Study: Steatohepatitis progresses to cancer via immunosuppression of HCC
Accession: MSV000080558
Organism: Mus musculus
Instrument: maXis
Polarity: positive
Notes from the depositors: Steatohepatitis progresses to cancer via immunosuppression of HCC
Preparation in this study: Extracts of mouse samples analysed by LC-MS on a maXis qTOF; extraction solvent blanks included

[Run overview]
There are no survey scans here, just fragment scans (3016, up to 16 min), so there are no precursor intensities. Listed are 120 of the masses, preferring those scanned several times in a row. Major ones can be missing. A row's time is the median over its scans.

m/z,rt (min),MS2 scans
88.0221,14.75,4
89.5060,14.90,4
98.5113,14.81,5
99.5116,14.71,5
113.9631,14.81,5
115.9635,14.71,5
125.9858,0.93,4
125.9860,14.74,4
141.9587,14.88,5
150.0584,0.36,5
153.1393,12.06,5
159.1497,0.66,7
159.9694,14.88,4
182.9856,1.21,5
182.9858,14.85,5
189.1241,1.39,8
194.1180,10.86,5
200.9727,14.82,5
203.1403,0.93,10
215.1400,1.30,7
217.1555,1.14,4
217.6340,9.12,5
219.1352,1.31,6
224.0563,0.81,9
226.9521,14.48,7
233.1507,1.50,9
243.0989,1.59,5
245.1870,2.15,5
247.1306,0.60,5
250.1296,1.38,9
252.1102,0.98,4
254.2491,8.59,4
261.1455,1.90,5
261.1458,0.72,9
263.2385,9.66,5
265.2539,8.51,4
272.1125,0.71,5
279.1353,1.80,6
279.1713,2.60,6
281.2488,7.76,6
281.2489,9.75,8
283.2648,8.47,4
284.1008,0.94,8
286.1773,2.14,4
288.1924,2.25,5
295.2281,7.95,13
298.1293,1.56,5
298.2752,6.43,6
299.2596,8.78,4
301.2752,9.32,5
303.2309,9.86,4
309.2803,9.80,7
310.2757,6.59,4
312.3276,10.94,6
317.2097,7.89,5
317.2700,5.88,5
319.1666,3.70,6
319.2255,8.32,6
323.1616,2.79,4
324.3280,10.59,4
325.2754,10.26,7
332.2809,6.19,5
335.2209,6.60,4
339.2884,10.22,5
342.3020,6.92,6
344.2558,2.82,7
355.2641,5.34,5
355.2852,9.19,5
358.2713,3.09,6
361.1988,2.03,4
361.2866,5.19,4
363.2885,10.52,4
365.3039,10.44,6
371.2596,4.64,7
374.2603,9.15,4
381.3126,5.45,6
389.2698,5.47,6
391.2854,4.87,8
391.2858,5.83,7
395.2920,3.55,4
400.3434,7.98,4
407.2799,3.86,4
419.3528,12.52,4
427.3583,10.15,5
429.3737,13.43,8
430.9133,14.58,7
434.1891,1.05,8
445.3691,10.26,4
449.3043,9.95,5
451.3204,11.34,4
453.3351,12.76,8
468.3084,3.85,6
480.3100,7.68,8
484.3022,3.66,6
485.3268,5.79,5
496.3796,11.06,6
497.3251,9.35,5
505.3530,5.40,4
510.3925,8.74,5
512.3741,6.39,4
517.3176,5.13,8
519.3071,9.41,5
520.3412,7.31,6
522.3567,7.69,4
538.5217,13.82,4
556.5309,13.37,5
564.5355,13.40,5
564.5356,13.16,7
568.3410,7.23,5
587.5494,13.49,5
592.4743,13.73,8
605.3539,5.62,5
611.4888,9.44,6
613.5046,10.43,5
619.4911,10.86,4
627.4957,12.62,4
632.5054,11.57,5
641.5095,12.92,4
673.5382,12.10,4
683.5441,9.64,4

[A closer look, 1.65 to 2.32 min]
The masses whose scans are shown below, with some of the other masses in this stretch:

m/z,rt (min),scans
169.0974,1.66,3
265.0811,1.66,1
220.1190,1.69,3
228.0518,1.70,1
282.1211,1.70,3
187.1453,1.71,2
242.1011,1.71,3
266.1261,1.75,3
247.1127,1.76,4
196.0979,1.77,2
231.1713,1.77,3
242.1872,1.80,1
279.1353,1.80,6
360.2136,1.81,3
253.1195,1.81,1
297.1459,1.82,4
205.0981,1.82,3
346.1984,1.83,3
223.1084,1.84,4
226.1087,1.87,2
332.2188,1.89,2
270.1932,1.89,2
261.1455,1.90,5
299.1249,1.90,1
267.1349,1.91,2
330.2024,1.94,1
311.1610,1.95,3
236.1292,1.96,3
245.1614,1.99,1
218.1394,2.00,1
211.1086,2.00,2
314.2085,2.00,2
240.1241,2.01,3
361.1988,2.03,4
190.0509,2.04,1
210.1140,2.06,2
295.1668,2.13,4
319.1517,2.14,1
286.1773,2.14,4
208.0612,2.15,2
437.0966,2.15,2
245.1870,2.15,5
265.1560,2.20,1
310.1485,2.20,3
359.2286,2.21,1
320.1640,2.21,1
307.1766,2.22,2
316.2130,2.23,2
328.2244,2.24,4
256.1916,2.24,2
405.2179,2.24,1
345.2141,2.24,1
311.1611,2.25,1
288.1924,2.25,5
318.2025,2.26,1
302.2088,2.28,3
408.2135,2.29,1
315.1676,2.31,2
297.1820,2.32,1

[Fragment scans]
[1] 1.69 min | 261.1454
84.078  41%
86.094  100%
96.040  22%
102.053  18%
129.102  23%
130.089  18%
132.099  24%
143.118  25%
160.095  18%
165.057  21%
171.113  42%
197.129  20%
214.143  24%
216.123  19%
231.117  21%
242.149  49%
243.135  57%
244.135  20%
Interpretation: Losses from the precursor: H2O to 243.135, CH3NO to 216.123, CH2O2 + H2O to 197.129, C5H8O4 to 129.102. Low-mass fragments fit 171.113 C8H15N2O2+, 143.118 C7H15N2O+, 129.102 C6H13N2O+. Formula: undetermined. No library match.

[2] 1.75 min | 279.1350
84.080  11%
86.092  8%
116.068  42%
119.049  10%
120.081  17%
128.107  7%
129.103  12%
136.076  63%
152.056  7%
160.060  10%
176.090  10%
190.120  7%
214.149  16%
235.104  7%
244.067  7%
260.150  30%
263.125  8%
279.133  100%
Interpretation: Tentatively tyrosyl-proline, NC(Cc1ccc(O)cc1)C(=O)N1CCCC1C(=O)O or a related isomer (C14H18N2O4, [M+H]+).

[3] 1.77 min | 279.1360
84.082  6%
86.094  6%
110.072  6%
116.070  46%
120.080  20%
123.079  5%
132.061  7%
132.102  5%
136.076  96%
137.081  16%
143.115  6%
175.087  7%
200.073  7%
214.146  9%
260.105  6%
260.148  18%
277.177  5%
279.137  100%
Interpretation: Low-mass fragments fit 136.076 C8H10NO+, 116.070 C5H10NO2+. Tentative formulas, best first: C14H19N2O4+, score 0.09. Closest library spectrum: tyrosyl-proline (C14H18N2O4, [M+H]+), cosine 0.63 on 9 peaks; too weak to name it.

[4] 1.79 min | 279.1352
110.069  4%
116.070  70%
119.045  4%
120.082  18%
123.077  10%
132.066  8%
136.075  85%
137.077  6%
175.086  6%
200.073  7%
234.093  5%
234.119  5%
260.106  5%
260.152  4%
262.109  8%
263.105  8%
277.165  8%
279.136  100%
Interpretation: Tentative formulas, best first: C14H19N2O4+, score 0.90. If right, neutral C14H18N2O4, [M+H]+. If C14H19N2O4+: peaks explained: 262.109 C14H16NO4+, 136.075 C8H10NO+, 132.066 C5H10NO3+, 123.077 C3H11N2O3+, 120.082 C8H10N+, 119.045 C3H7N2O3+, 116.070 C5H10NO2+. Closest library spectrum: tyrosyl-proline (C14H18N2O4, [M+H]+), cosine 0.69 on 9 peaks; too weak to name it.

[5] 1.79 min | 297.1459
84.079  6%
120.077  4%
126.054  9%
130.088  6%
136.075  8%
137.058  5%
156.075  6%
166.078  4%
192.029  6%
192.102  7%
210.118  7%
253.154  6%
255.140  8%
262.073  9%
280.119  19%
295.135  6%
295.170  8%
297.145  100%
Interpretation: The ion is C14H21N2O5+. A better scan would help confirm this.

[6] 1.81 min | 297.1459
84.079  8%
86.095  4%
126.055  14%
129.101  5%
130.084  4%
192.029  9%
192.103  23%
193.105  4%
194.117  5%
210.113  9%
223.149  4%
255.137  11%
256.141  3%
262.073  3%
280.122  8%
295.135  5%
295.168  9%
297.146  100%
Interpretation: Best ion formula, uncertain: C14H21N2O5+.

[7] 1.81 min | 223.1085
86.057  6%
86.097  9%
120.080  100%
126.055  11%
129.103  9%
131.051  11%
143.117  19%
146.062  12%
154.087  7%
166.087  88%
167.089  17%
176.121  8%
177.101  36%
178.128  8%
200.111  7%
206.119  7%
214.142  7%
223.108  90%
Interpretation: [M+H]+ of C11H14N2O3; probably Glycyl-phenylalanine, NCC(=O)NC(Cc1ccccc1)C(=O)O or a near isomer. Likely class: Carboxylic acids and derivatives. A better scan would help confirm this.
Fragment ions: 223.108 = C11H15N2O3+ (precursor); 166.087 = C9H12NO2+ (C2H3NO lost); 154.087 = C8H12NO2+ (C3H3NO lost); 126.055 = C6H8NO2+ (C5H7NO lost); 120.080 = C8H10N+; 86.097 = C5H12N+

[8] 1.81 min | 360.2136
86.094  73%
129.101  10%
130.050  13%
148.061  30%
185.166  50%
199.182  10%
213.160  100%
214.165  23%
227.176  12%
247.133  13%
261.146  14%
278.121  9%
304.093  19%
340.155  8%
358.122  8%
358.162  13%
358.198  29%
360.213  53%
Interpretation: Likely formula C16H29N3O6 ([M+H]+, ion C16H30N3O6+).
Fragment ions: 360.213 = C16H30N3O6+ (precursor); 261.146 = C11H21N2O5+ (C5H9NO lost); 247.133 = C15H19O3+; 227.176 = C12H23N2O2+; 213.160 = C11H21N2O2+; 185.166 = C10H21N2O+; 148.061 = C5H10NO4+; 130.050 = C5H8NO3+
Chance of each structure for C16H29N3O6 [M+H]+: Leu-Val-Glu, CC(C)CC(N)C(=O)NC(C(=O)NC(CCC(=O)O)C(=O)O)C(C)C 0.19; Val-Leu-Glu, CC(C)CC(NC(=O)C(N)C(C)C)C(=O)NC(CCC(=O)O)C(=O)O 0.12; Ile-Val-Glu, CCC(C)C(N)C(=O)NC(C(=O)NC(CCC(=O)O)C(=O)O)C(C)C 0.10; Val-Ile-Glu, CCC(C)C(NC(=O)C(N)C(C)C)C(=O)NC(CCC(=O)O)C(=O)O 0.06; not listed 0.53

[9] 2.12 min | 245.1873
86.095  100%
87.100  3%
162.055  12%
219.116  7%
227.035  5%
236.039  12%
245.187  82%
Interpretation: Likely formula C12H24N2O3 ([M+H]+, ion C12H25N2O3+). Much of the strong signal is not assigned to this ion.

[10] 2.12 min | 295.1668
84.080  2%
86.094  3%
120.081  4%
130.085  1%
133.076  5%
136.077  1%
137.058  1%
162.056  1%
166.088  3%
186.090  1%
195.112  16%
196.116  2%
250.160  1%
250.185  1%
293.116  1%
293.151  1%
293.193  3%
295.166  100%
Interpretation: Likely formula C15H22N2O4 ([M+H]+, ion C15H23N2O4+). A better scan would help confirm this.
Fragment ions: 295.166 = C15H23N2O4+ (precursor); 195.112 = C10H15N2O2+; 133.076 = C8H9N2+; 120.081 = C8H10N+; 84.080 = C5H10N+

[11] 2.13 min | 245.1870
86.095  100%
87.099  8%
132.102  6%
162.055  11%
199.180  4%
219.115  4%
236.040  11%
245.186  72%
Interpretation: The ion is C12H25N2O3+. A better scan would help confirm this. Much of the strong signal is not assigned to this ion.

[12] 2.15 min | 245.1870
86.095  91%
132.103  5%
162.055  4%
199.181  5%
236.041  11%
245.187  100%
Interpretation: The ion is C12H25N2O3+. A better scan would help confirm this.

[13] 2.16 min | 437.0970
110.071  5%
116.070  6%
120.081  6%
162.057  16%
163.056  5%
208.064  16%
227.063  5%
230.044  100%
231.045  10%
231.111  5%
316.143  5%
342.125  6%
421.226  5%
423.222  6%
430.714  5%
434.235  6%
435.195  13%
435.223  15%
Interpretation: Best ion formula, uncertain: C20H18N2NaO8+. A better scan would help confirm this.
Fragment ions: 230.044 = C12H8NO4+; 208.064 = C13H8N2O+•; 120.081 = C8H10N+

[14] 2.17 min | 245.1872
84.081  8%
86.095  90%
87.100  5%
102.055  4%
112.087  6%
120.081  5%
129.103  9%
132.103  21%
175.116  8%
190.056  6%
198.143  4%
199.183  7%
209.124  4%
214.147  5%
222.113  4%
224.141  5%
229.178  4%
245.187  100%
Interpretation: Likely formula C12H24N2O3 ([M+H]+, ion C12H25N2O3+).

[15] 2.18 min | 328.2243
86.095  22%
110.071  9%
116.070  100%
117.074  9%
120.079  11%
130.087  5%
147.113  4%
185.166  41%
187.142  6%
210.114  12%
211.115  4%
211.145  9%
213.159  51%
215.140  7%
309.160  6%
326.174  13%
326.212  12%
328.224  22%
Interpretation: The ion is C16H30N3O4+. A better scan would help confirm this.

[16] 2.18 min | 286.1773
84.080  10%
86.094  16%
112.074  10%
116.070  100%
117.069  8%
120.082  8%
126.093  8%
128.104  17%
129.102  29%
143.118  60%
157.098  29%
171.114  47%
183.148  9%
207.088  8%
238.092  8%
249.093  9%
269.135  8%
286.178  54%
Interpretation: Low-mass fragments fit 143.118 C7H15N2O+, 116.070 C5H10NO2+, 84.080 C5H10N+. Tentative formulas, best first: C13H24N3O4+, score 0.16. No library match.

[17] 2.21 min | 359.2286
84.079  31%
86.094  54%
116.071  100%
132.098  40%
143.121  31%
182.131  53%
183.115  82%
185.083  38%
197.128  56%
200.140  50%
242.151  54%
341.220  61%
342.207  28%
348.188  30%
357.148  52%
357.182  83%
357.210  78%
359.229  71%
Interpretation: The ion is C16H31N4O5+. A better scan would help confirm this.

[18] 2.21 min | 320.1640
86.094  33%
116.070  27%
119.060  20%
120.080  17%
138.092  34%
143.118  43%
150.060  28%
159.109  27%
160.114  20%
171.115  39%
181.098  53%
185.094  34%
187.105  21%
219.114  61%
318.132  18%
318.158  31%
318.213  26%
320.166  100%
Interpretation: Best ion formula, uncertain: C13H26N3O4S+. A better scan would help confirm this.

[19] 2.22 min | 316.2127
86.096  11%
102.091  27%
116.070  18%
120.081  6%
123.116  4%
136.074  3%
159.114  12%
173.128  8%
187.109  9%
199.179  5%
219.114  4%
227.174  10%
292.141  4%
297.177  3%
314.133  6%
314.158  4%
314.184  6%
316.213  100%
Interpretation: Best ion formula, uncertain: C16H30NO5+. A better scan would help confirm this.

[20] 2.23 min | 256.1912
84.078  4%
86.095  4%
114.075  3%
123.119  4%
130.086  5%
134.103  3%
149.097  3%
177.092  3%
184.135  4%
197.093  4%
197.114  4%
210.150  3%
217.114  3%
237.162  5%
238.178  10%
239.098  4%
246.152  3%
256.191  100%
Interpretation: Best ion formula, uncertain: C14H26NO3+.

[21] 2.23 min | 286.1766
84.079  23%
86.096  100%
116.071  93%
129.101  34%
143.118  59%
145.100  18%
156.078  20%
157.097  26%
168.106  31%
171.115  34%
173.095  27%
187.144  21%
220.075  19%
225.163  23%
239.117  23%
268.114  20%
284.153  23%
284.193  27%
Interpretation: Likely formula C13H23N3O4 ([M+H]+, ion C13H24N3O4+).

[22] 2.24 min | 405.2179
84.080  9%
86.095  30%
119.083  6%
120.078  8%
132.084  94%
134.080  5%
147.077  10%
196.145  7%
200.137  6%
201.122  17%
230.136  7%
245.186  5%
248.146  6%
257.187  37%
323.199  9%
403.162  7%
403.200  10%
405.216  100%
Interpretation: Low-mass fragments fit 147.077 C5H11N2O3+, 84.080 C5H10N+. Formula: undetermined. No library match.

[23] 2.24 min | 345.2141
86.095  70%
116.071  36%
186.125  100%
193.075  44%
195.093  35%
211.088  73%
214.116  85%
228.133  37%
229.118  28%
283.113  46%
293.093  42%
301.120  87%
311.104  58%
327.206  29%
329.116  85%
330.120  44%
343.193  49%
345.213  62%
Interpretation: Best ion formula, uncertain: C15H29N4O5+. A better scan would help confirm this. Much of the strong signal is not assigned to this ion.

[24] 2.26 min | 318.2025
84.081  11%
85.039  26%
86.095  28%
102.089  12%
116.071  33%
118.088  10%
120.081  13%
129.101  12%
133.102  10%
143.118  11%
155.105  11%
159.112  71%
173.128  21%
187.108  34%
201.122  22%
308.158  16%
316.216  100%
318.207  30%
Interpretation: Likely formula C14H27N3O5 ([M+H]+, ion C14H28N3O5+). A better scan would help confirm this.
Fragment ions: 187.108 = C8H15N2O3+; 159.112 = C7H15N2O2+; 143.118 = C7H15N2O+; 133.102 = C10H13+; 120.081 = C8H10N+; 116.071 = C5H10NO2+; 85.039 = C3H5N2O+; 84.081 = C5H10N+
Chance of each structure for C14H27N3O5 [M+H]+: Leu-Ser-Val, CC(C)CC(N)C(=O)NC(CO)C(=O)NC(C(=O)O)C(C)C 0.11; Ser-Val-Ile, CCC(C)C(NC(=O)C(NC(=O)C(N)CO)C(C)C)C(=O)O 0.09; Ile-Ser-Val, CCC(C)C(N)C(=O)NC(CO)C(=O)NC(C(=O)O)C(C)C 0.06; Ser-Ile-Val, CCC(C)C(NC(=O)C(N)CO)C(=O)NC(C(=O)O)C(C)C 0.06; Val-Ser-Ile, CCC(C)C(NC(=O)C(CO)NC(=O)C(N)C(C)C)C(=O)O 0.05; not listed 0.63

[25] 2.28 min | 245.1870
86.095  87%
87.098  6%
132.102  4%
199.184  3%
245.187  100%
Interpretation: The ion is C12H25N2O3+. A better scan would help confirm this.

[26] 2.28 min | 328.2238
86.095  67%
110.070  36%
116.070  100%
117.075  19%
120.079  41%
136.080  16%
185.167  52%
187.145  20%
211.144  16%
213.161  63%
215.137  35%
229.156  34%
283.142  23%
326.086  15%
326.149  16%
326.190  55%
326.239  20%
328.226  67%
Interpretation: Low-mass fragments fit 116.070 C5H10NO2+. Formula: undetermined. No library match.

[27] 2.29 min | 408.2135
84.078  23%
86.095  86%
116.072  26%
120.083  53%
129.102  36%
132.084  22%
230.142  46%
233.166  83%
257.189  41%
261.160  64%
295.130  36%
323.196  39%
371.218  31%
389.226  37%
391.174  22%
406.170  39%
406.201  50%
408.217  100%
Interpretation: Low-mass fragments fit 129.102 C6H13N2O+. Formula: undetermined. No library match.

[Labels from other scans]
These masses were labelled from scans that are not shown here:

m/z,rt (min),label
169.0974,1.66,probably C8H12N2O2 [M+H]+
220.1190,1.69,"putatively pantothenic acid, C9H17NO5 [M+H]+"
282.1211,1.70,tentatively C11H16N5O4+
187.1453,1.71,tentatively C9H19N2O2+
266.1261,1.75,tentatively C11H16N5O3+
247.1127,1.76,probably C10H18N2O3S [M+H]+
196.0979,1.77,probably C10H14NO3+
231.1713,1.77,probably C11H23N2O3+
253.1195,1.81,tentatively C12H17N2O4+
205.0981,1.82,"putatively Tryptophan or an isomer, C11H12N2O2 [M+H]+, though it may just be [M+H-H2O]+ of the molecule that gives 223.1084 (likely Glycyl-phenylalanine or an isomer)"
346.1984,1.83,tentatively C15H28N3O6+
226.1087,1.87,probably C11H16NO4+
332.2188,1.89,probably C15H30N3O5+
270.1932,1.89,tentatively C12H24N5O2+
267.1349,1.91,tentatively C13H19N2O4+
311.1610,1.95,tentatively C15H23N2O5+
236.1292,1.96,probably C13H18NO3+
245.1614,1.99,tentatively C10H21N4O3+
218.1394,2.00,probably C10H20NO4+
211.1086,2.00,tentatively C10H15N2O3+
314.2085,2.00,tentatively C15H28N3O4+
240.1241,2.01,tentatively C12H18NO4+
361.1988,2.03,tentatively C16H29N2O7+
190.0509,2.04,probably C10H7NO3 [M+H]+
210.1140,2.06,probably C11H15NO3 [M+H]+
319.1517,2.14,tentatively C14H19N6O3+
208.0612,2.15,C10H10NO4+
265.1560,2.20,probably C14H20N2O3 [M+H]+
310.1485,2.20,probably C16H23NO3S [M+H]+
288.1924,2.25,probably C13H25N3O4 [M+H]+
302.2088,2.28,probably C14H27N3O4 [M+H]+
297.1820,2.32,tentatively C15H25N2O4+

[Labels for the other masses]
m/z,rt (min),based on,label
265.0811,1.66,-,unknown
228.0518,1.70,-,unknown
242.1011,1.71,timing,probably [M+Na]+ of the molecule that gives 220.1190 (putatively pantothenic acid)
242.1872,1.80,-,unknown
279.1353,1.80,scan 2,"tentatively tyrosyl-proline or an isomer, C14H18N2O4 [M+H]+"
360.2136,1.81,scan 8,probably C16H29N3O6 [M+H]+
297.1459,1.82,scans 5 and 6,probably C14H21N2O5+
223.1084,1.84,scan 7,"likely Glycyl-phenylalanine or an isomer, C11H14N2O3 [M+H]+"
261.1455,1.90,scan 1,unknown
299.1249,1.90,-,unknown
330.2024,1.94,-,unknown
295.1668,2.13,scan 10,probably C15H22N2O4 [M+H]+
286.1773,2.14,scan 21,probably C13H23N3O4 [M+H]+
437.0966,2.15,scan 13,tentatively C20H18N2NaO8+
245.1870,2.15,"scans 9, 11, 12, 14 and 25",probably C12H24N2O3 [M+H]+ (the spectrum may be mixed)
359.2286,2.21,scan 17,probably C16H31N4O5+
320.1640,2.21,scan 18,tentatively C13H26N3O4S+
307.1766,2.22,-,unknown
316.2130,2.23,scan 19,tentatively C16H30NO5+
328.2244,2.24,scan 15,probably C16H30N3O4+
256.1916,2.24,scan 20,tentatively C14H26NO3+
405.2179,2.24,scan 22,unknown
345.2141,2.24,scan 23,tentatively C15H29N4O5+ (the spectrum may be mixed)
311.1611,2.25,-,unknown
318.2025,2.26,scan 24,probably C14H27N3O5 [M+H]+
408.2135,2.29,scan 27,unknown
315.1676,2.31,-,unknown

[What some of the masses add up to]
- At 1.69 min, 2 masses probably come from one molecule, putatively pantothenic acid (C9H17NO5): 220.1190 [M+H]+ and 242.1011 [M+Na]+.